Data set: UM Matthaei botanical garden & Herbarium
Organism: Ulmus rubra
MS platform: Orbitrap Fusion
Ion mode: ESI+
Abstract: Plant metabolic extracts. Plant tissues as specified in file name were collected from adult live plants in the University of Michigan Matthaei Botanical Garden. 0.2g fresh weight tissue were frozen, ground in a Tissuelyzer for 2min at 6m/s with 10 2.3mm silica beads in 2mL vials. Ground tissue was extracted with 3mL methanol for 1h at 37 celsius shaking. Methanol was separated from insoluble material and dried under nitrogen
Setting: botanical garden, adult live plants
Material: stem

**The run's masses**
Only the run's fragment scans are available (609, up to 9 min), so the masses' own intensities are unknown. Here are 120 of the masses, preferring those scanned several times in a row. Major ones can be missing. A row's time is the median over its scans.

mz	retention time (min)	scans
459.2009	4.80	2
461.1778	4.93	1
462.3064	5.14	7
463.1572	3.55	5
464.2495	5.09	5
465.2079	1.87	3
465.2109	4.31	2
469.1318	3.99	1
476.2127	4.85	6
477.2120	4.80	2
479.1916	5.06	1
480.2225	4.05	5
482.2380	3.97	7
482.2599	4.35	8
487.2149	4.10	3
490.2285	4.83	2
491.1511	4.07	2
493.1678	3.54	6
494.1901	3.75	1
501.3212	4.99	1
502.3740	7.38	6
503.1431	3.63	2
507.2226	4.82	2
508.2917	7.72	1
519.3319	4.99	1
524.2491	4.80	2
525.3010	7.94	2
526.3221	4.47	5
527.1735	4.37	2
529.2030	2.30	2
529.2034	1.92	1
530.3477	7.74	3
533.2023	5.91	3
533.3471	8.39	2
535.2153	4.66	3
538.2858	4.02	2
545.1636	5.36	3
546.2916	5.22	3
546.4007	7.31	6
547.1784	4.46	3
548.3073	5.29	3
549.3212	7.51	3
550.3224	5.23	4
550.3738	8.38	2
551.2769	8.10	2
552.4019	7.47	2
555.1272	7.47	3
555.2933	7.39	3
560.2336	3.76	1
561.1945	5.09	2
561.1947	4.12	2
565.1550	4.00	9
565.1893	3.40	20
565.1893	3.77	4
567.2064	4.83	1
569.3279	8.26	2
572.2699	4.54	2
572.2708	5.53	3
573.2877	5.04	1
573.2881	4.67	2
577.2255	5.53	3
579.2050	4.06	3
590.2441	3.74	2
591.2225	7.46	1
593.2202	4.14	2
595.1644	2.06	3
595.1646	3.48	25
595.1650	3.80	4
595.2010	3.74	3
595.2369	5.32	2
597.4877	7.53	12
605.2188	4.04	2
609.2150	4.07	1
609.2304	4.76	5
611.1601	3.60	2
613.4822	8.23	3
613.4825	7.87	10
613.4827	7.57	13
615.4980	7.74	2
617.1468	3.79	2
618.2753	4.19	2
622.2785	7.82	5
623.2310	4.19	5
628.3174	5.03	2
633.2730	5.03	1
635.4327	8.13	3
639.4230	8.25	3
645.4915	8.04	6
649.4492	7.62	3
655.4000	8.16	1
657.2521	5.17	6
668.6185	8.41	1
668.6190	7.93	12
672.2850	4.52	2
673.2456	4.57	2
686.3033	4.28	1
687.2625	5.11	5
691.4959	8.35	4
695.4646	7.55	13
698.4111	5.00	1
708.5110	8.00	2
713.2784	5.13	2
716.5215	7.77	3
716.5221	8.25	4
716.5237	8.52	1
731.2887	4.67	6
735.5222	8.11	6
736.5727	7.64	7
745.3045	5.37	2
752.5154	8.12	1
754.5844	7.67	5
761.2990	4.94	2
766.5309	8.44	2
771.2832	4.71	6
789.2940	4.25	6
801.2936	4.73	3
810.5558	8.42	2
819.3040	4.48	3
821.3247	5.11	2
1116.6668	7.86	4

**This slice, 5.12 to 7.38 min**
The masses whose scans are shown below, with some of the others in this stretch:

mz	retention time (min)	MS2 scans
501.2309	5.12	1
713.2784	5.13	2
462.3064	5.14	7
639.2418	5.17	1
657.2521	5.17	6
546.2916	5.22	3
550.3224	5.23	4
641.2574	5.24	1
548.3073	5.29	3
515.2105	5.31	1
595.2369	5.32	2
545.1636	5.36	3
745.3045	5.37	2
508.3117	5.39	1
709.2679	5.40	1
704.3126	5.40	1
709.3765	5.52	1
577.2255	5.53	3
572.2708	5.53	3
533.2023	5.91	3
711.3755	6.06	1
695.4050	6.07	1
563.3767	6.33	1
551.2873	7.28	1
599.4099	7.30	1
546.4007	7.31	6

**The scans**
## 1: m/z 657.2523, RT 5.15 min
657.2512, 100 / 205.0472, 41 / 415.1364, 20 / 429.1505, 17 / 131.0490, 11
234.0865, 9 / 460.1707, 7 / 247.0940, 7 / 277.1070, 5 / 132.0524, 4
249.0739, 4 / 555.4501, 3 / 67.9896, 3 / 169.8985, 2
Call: Ion C32H42NaO13+, likely [M+Na]+ of C32H42O13; structure open.
Possible structures for C32H42O13 [M+Na]+ (probability):
COc1cc(C(O)C(CO)Oc2c(OC)cc(C(O)C(CO)Oc3c(OC)cc(CCCO)cc3OC)cc2OC)ccc1O (in silico): 0.13
not listed: 0.87

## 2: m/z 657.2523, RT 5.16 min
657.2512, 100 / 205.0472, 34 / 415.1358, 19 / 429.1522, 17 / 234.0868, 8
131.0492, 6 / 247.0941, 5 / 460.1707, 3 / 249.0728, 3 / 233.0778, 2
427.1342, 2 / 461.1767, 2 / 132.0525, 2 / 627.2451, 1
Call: Ion C32H42NaO13+, likely [M+Na]+ of C32H42O13; structure open.
Possible structures for C32H42O13 [M+Na]+ (probability):
COc1cc(C(O)C(CO)Oc2c(OC)cc(C(O)C(CO)Oc3c(OC)cc(CCCO)cc3OC)cc2OC)ccc1O (in silico): 0.13
not listed: 0.87

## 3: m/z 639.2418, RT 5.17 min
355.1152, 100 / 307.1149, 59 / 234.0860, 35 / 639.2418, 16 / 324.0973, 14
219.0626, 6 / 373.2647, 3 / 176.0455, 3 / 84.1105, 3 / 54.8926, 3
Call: Ion C32H40NaO12+, likely [M+Na]+ of C32H40O12; structure open.

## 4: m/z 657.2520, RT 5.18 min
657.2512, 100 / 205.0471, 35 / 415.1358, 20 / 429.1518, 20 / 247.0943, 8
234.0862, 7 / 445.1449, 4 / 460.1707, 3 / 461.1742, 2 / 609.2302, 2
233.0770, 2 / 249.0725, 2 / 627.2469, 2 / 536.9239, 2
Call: Ion C32H42NaO13+, likely [M+Na]+ of C32H42O13; structure open.
Possible structures for C32H42O13 [M+Na]+ (probability):
COc1cc(C(O)C(CO)Oc2c(OC)cc(C(O)C(CO)Oc3c(OC)cc(CCCO)cc3OC)cc2OC)ccc1O (in silico): 0.13
not listed: 0.87

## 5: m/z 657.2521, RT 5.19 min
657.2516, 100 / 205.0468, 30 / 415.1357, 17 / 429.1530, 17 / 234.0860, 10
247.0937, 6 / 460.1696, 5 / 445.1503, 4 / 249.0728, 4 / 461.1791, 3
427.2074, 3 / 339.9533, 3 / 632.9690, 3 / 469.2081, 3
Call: Ion C32H42NaO13+, likely [M+Na]+ of C32H42O13; structure open.
Possible structures for C32H42O13 [M+Na]+ (probability):
COc1cc(C(O)C(CO)Oc2c(OC)cc(C(O)C(CO)Oc3c(OC)cc(CCCO)cc3OC)cc2OC)ccc1O (in silico): 0.13
not listed: 0.87

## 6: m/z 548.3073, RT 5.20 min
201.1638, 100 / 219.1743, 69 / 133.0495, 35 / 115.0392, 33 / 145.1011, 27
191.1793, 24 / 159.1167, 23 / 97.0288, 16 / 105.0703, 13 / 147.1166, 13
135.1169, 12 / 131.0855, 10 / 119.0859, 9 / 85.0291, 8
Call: Ion C26H46NO11+, likely [M+NH4]+ of C26H42O11; structure open. Class: Prenol lipids.

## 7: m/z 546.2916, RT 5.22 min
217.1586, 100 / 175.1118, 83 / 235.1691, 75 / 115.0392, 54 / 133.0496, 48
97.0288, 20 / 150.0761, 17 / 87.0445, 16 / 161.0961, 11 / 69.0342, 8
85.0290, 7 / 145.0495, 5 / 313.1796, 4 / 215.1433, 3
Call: Ion C26H44NO11+, likely [M+NH4]+ of C26H40O11; structure open.

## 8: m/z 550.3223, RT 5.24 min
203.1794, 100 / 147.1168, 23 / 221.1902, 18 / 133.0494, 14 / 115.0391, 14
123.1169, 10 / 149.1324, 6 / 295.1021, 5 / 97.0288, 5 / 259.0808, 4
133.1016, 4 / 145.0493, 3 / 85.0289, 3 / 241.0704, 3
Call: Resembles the [M+NH4]+ spectrum of a known compound (CC(O)C=CC1C(C)CC(OC2OC(COC3OCC(O)(CO)C3O)C(O)C(O)C2O)CC1(C)C, m/z 524.3065); the precursor differs by +C2H2. So [M+NH4]+ of C26H44O11. The link is tentative.

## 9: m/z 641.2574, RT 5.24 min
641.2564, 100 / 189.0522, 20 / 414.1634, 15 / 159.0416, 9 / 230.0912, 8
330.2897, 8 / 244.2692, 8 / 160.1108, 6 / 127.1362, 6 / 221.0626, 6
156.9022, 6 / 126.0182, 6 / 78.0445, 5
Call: Best ion formula, uncertain: C32H42NaO12+. A better scan would help confirm this.

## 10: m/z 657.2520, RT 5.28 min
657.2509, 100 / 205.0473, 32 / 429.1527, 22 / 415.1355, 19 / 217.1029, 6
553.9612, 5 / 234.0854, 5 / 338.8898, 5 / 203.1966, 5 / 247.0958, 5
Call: Ion C32H42NaO13+, likely [M+Na]+ of C32H42O13; structure open.
Possible structures for C32H42O13 [M+Na]+ (probability):
COc1cc(C(O)C(CO)Oc2c(OC)cc(C(O)C(CO)Oc3c(OC)cc(CCCO)cc3OC)cc2OC)ccc1O (in silico): 0.13
not listed: 0.87

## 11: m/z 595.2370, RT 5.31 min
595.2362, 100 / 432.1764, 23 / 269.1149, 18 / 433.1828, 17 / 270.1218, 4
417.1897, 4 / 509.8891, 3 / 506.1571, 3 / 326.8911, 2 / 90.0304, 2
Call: Precursor loses C6H10O5 to 433.1828. Ion formula C29H39O13+; adduct and structure open. A better scan would help confirm this.

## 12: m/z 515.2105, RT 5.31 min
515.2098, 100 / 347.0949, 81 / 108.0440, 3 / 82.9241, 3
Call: Best ion formula, uncertain: C22H36NaO12+.

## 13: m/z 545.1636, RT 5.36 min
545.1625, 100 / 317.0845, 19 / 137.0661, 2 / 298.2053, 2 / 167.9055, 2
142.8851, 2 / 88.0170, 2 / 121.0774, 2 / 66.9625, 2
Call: Best ion formula, uncertain: C25H30NaO12+.
Possible structures for C25H30O12 [M+Na]+ (probability):
Lysidiside l, Oc1ccc(C=Cc2cc(O)cc(OC3OC(COC4OCC(O)C(O)C4O)C(O)C(O)C3O)c2)cc1: 0.12
not listed: 0.88

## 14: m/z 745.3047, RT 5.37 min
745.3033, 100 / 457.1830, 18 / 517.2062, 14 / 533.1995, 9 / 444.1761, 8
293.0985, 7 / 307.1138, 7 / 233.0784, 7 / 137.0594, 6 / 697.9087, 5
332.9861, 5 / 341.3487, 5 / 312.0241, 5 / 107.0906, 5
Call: Ion C36H50NaO15+, likely [M+Na]+ of C36H50O15; structure open.

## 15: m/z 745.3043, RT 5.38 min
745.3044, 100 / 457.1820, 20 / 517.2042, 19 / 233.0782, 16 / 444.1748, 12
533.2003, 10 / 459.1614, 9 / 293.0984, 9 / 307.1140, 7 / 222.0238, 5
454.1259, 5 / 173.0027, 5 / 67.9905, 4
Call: Ion C36H50NaO15+, likely [M+Na]+ of C36H50O15; structure open.

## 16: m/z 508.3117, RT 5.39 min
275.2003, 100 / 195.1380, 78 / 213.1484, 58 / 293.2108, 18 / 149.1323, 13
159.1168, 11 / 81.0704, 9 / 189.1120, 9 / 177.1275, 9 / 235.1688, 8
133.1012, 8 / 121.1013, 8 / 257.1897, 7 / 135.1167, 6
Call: Ion C24H46NO10+, likely [M+NH4]+ of C24H42O10; structure open.

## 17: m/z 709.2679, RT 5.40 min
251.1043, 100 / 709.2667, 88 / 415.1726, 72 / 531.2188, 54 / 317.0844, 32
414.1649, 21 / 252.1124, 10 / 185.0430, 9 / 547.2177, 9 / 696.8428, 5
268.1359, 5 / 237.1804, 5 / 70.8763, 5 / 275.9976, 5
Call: Best ion formula, uncertain: C32H46NaO16+.
Possible structures for C32H46O16 [M+Na]+ (probability):
Secoisolariciresinol diglucoside, COc1cc(CC(COC2OC(CO)C(O)C(O)C2O)C(COC2OC(CO)C(O)C(O)C2O)Cc2ccc(O)c(OC)c2)ccc1O: 0.11
not listed: 0.89

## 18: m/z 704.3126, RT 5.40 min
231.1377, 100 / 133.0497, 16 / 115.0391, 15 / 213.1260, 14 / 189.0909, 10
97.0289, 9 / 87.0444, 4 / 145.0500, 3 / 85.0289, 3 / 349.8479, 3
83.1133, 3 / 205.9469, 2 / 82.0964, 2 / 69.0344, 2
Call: Ion C32H50NO16+, likely [M+NH4]+ of C32H46O16; structure open.

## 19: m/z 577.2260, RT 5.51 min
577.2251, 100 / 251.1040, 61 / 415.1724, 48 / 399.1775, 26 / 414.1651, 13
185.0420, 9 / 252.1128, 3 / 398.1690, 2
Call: Precursor loses C6H10O5 to 415.1724. [M+Na]+ of C27H38O12; a weak lead is Cc1cc2c(C(C)C)ccc(C)c2c(OC2OC(CO)C(O)C(O)C2O)c1OC1OC(CO)C(O)C(O)C1O or something close to it.
Possible structures for C27H38O12 [M+Na]+ (probability):
Cc1cc2c(C(C)C)ccc(C)c2c(OC2OC(CO)C(O)C(O)C2O)c1OC1OC(CO)C(O)C(O)C1O: 0.41
not listed: 0.59

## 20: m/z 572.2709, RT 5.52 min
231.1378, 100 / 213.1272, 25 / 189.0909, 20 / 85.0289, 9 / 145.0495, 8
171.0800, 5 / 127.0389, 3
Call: Appears at about the same time as scan 19, and the two masses fit one molecule, C27H38O12, as [M+Na]+ there and [M+NH4]+ here. So this ion is probably C27H42NO12+.
Possible structures for C27H38O12 [M+NH4]+ (probability):
Cc1cc2c(C(C)C)ccc(C)c2c(OC2OC(CO)C(O)C(O)C2O)c1OC1OC(CO)C(O)C(O)C1O: 0.10
Cc1cc2c(C(C)C)cc(OC3OC(CO)C(O)C(O)C3O)c(C)c2cc1OC1OC(CO)C(O)C(O)C1O: 0.05
not listed: 0.85

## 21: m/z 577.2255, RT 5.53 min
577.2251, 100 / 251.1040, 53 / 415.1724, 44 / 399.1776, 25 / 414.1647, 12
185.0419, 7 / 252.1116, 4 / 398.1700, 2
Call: Precursor loses C6H10O5 to 415.1724. [M+Na]+ of C27H38O12; a weak lead is Cc1cc2c(C(C)C)ccc(C)c2c(OC2OC(CO)C(O)C(O)C2O)c1OC1OC(CO)C(O)C(O)C1O or something close to it. Class: Prenol lipids.
Possible structures for C27H38O12 [M+Na]+ (probability):
Cc1cc2c(C(C)C)ccc(C)c2c(OC2OC(CO)C(O)C(O)C2O)c1OC1OC(CO)C(O)C(O)C1O: 0.41
not listed: 0.59

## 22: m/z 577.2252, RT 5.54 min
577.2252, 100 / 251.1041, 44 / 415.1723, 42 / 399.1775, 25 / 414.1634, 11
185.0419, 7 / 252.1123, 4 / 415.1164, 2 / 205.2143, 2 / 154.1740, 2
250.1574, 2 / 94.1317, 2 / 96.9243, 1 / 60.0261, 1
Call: Precursor loses C6H10O5 to 415.1723. [M+Na]+ of C27H38O12; a weak lead is Cc1cc2c(C(C)C)ccc(C)c2c(OC2OC(CO)C(O)C(O)C2O)c1OC1OC(CO)C(O)C(O)C1O or something close to it.
Possible structures for C27H38O12 [M+Na]+ (probability):
Cc1cc2c(C(C)C)ccc(C)c2c(OC2OC(CO)C(O)C(O)C2O)c1OC1OC(CO)C(O)C(O)C1O: 0.41
not listed: 0.59

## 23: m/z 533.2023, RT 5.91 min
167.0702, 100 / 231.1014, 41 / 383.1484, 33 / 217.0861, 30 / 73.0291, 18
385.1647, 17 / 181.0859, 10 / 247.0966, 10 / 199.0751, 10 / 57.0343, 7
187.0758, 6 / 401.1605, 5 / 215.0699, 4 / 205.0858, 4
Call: Ion formula C27H33O11+; adduct and structure open.

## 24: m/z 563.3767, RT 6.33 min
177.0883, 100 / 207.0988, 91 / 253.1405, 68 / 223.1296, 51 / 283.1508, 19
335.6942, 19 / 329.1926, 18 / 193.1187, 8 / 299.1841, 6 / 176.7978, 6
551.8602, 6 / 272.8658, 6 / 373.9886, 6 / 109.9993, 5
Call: Formula candidates: C27H56NaO10+, score 0.56. Top candidate: [M+Na]+ of C27H56O10.

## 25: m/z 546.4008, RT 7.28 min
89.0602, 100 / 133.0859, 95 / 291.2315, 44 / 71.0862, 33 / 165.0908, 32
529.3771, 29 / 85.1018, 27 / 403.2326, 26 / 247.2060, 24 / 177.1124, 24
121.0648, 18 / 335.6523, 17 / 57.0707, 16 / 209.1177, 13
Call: [M+NH4]+ of C29H52O8; a weak lead is CCCCCCCCCc1ccc(OCCOCCOCCOCCOCCOCCOCCO)cc1 or something close to it. Class: Benzene and substituted derivatives.
Possible structures for C29H52O8 [M+NH4]+ (probability):
CCCCCCCCCc1ccc(OCCOCCOCCOCCOCCOCCOCCO)cc1: 0.21
CCCCCCC(C)(C)c1ccc(OCCOCCOCCOCCOCCOCCOCCO)cc1: 0.18
not listed: 0.61

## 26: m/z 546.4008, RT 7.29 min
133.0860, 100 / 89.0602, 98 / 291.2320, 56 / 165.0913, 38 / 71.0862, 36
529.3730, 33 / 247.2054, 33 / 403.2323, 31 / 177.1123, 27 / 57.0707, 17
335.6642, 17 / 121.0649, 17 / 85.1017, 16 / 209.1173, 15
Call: Precursor loses NH3 to 529.3730. [M+NH4]+ of C29H52O8; a weak lead is CCCCCCCCCc1ccc(OCCOCCOCCOCCOCCOCCOCCO)cc1 or something close to it. Class: Benzene and substituted derivatives.
Possible structures for C29H52O8 [M+NH4]+ (probability):
CCCCCCCCCc1ccc(OCCOCCOCCOCCOCCOCCOCCO)cc1: 0.21
CCCCCCC(C)(C)c1ccc(OCCOCCOCCOCCOCCOCCOCCO)cc1: 0.18
not listed: 0.61

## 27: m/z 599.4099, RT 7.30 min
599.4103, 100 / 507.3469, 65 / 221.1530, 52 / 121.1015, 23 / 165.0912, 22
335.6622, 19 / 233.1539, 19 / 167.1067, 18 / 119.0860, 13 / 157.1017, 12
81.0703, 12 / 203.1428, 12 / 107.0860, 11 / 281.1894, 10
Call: Ion formula C40H55O4+; adduct and structure open.

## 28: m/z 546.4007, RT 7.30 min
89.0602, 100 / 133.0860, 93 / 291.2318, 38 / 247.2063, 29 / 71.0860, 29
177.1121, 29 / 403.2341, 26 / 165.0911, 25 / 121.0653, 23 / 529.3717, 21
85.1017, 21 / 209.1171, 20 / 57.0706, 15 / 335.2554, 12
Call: [M+NH4]+ of C29H52O8; a weak lead is CCCCCCCCCc1ccc(OCCOCCOCCOCCOCCOCCOCCO)cc1 or something close to it. Class: Benzene and substituted derivatives.
Possible structures for C29H52O8 [M+NH4]+ (probability):
CCCCCCCCCc1ccc(OCCOCCOCCOCCOCCOCCOCCO)cc1: 0.22
CCCCCCC(C)(C)c1ccc(OCCOCCOCCOCCOCCOCCOCCO)cc1: 0.18
not listed: 0.60

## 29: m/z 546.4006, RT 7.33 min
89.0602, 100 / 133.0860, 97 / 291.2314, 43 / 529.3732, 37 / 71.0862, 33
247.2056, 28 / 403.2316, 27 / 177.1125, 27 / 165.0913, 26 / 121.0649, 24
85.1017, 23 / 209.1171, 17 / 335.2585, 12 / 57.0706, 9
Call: Precursor loses NH3 to 529.3732. [M+NH4]+ of C29H52O8; a weak lead is CCCCCCCCCc1ccc(OCCOCCOCCOCCOCCOCCOCCO)cc1 or something close to it.
Possible structures for C29H52O8 [M+NH4]+ (probability):
CCCCCCCCCc1ccc(OCCOCCOCCOCCOCCOCCOCCO)cc1: 0.22
CCCCCCC(C)(C)c1ccc(OCCOCCOCCOCCOCCOCCOCCO)cc1: 0.18
not listed: 0.60

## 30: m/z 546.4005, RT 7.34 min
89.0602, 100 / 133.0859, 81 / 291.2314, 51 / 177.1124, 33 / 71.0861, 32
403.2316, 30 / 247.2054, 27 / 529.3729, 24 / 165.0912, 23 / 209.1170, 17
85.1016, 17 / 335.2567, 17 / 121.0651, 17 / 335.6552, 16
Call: Precursor loses NH3 to 529.3729. [M+NH4]+ of C29H52O8; a weak lead is CCCCCCCCCc1ccc(OCCOCCOCCOCCOCCOCCOCCO)cc1 or something close to it. Class: Benzene and substituted derivatives.
Possible structures for C29H52O8 [M+NH4]+ (probability):
CCCCCCCCCc1ccc(OCCOCCOCCOCCOCCOCCOCCO)cc1: 0.21
CCCCCCC(C)(C)c1ccc(OCCOCCOCCOCCOCCOCCOCCO)cc1: 0.18
not listed: 0.61

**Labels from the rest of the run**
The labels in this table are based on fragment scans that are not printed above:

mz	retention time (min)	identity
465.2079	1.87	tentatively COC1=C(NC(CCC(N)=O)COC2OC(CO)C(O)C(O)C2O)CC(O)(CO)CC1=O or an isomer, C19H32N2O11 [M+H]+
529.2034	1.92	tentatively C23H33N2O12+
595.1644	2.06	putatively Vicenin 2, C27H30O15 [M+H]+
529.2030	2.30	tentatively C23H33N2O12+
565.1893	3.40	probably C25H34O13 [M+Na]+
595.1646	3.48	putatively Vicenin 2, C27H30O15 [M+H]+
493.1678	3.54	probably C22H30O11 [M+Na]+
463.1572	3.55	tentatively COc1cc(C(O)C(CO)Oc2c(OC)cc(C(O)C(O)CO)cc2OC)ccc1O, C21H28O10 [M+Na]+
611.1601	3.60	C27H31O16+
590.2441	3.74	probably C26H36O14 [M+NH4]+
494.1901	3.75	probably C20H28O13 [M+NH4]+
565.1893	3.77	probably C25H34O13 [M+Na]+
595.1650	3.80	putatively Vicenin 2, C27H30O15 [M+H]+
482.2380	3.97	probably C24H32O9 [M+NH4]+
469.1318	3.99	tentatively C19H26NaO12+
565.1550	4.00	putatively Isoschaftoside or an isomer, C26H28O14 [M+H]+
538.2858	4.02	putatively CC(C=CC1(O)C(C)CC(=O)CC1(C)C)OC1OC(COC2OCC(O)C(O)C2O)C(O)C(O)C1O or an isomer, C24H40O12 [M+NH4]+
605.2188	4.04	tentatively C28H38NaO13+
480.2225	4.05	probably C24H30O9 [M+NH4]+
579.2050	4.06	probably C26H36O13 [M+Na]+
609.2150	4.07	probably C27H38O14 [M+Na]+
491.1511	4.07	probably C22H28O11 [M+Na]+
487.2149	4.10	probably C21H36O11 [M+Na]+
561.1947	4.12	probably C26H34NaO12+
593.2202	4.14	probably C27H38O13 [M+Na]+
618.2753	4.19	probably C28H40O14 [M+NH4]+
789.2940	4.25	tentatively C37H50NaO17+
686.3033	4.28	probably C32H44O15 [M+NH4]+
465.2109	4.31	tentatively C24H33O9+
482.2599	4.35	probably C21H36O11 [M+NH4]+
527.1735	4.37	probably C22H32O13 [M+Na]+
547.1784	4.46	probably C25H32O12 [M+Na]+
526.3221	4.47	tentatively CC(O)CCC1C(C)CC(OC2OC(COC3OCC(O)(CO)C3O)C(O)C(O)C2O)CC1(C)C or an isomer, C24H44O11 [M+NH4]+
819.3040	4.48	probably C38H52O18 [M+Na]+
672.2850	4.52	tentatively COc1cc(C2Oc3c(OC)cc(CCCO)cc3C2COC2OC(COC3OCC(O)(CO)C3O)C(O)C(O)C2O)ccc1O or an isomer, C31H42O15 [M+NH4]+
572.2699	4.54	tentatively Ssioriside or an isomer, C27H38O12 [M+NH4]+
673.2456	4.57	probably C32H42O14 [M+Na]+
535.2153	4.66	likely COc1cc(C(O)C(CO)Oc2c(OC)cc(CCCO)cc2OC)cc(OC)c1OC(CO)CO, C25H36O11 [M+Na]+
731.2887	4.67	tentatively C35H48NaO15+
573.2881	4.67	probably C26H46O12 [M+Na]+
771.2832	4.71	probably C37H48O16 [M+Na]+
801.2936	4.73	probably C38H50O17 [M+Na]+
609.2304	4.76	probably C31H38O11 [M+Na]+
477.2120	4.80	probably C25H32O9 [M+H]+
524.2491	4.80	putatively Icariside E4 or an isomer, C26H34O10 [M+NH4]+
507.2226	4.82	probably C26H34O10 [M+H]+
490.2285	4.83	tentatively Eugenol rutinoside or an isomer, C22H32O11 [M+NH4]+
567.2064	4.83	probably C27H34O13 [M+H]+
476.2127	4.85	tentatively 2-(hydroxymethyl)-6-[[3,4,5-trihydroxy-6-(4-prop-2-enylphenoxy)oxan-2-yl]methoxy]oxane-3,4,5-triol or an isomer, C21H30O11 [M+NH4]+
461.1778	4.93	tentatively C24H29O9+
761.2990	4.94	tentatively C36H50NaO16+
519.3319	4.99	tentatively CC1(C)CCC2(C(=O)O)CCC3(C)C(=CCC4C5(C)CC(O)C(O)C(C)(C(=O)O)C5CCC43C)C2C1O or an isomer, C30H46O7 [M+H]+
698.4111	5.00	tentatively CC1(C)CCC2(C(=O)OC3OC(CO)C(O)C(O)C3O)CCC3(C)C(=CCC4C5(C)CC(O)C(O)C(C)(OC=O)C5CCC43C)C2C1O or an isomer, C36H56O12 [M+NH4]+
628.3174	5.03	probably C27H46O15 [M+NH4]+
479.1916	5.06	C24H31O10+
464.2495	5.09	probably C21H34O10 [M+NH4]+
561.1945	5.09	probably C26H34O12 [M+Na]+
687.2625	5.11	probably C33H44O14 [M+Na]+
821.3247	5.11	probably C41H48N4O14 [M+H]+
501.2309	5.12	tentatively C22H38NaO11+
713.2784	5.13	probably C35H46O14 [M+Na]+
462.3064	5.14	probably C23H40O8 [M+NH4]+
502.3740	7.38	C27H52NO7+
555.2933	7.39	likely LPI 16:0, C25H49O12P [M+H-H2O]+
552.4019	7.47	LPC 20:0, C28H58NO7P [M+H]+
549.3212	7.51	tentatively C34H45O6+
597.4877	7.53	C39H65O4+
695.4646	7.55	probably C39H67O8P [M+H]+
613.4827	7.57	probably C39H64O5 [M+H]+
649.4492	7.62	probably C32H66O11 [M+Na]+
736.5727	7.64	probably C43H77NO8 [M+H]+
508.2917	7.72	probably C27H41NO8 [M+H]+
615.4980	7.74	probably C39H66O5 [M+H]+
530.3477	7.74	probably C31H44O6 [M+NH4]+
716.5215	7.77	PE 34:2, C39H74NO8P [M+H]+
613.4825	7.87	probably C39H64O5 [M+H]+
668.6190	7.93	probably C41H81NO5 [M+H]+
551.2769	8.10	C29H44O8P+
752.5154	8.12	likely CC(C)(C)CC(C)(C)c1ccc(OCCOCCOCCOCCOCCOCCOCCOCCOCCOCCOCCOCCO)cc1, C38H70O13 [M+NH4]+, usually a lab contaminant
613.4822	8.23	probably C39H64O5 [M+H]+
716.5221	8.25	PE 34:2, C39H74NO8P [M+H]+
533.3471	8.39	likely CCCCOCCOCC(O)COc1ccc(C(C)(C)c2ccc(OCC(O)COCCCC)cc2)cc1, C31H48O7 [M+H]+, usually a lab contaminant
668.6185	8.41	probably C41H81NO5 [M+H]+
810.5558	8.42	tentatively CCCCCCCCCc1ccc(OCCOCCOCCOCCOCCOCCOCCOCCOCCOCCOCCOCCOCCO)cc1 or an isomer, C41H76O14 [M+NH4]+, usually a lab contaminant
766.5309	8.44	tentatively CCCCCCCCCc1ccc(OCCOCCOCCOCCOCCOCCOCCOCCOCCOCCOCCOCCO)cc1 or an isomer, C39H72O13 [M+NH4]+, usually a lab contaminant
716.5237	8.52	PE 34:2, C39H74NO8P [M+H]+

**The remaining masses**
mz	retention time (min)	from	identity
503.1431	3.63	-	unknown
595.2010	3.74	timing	probably [M+Na]+ of the molecule that gives 590.2441 (C26H36O14)
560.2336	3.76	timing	probably [M+NH4]+ of the molecule that gives 565.1893 (C25H34O13)
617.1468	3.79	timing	probably [M+Na]+ of the molecule that gives 595.1650 (putatively Vicenin 2)
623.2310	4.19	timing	probably [M+Na]+ of the molecule that gives 618.2753 (C28H40O14)
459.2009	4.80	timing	probably [M+H-H2O]+ of the molecule that gives 477.2120 (C25H32O9)
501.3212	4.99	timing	probably [M+H-H2O]+ of the molecule that gives 519.3319 (C30H46O7)
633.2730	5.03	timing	probably [M+Na]+ of the molecule that gives 628.3174 (C27H46O15)
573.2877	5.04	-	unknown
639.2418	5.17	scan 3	probably C32H40O12 [M+Na]+
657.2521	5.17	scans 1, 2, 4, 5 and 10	probably C32H42O13 [M+Na]+
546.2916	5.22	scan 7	probably C26H40O11 [M+NH4]+
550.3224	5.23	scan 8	probably C26H44O11 [M+NH4]+
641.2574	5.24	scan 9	tentatively C32H42NaO12+
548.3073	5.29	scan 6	probably C26H42O11 [M+NH4]+
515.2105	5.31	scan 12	tentatively C22H36NaO12+
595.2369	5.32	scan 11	probably C29H39O13+
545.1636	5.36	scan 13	tentatively C25H30NaO12+
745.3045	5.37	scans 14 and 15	probably C36H50O15 [M+Na]+
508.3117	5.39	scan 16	probably C24H42O10 [M+NH4]+
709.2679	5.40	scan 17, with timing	probably [M+Na]+ of the molecule that gives 704.3126 (C32H46O16)
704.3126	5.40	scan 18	probably C32H46O16 [M+NH4]+
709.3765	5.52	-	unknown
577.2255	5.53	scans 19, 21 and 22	tentatively Cc1cc2c(C(C)C)ccc(C)c2c(OC2OC(CO)C(O)C(O)C2O)c1OC1OC(CO)C(O)C(O)C1O or an isomer, C27H38O12 [M+Na]+
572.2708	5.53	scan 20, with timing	probably [M+NH4]+ of the molecule that gives 577.2255 (C27H38O12)
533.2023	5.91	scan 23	C27H33O11+
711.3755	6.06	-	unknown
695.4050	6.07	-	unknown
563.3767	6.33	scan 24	unknown
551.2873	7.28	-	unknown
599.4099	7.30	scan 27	C40H55O4+
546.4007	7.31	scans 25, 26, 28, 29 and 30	tentatively CCCCCCCCCc1ccc(OCCOCCOCCOCCOCCOCCOCCO)cc1 or an isomer, C29H52O8 [M+NH4]+, usually a lab contaminant
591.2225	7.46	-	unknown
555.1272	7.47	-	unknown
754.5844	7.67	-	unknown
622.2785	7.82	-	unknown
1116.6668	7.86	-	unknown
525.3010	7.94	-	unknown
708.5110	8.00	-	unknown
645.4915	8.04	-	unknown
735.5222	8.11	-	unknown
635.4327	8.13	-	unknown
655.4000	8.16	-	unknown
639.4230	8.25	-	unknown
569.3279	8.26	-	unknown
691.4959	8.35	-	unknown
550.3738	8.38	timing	probably [M+NH4]+ of the molecule that gives 533.3471 (C31H48O7), usually a lab contaminant

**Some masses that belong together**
- At 3.74 min, 2 masses probably come from one molecule, C26H36O14: 590.2441 [M+NH4]+ and 595.2010 [M+Na]+.
- At 3.77 min, 2 masses probably come from one molecule, C25H34O13: 565.1893 [M+Na]+ and 560.2336 [M+NH4]+.
- At 3.80 min, 2 masses probably come from one molecule, putatively Vicenin 2 (C27H30O15): 595.1650 [M+H]+ and 617.1468 [M+Na]+.
- At 4.19 min, 2 masses probably come from one molecule, C28H40O14: 618.2753 [M+NH4]+ and 623.2310 [M+Na]+.
- At 4.80 min, 2 masses probably come from one molecule, C25H32O9: 477.2120 [M+H]+ and 459.2009 [M+H-H2O]+.
- At 4.99 min, 2 masses probably come from one molecule, tentatively CC1(C)CCC2(C(=O)O)CCC3(C)C(=CCC4C5(C)CC(O)C(O)C(C)(C(=O)O)C5CCC43C)C2C1O or an isomer (C30H46O7): 519.3319 [M+H]+ and 501.3212 [M+H-H2O]+.
- At 5.03 min, 2 masses probably come from one molecule, C27H46O15: 628.3174 [M+NH4]+ and 633.2730 [M+Na]+.
- At 5.40 min, 2 masses probably come from one molecule, C32H46O16: 704.3126 [M+NH4]+ and 709.2679 [M+Na]+.
- At 5.53 min, 2 masses probably come from one molecule, tentatively Cc1cc2c(C(C)C)ccc(C)c2c(OC2OC(CO)C(O)C(O)C2O)c1OC1OC(CO)C(O)C(O)C1O or an isomer (C27H38O12): 577.2255 [M+Na]+ and 572.2708 [M+NH4]+.
- At 8.39 min, 2 masses probably come from one molecule, likely CCCCOCCOCC(O)COc1ccc(C(C)(C)c2ccc(OCC(O)COCCCC)cc2)cc1 (C31H48O7), usually a lab contaminant: 533.3471 [M+H]+ and 550.3738 [M+NH4]+.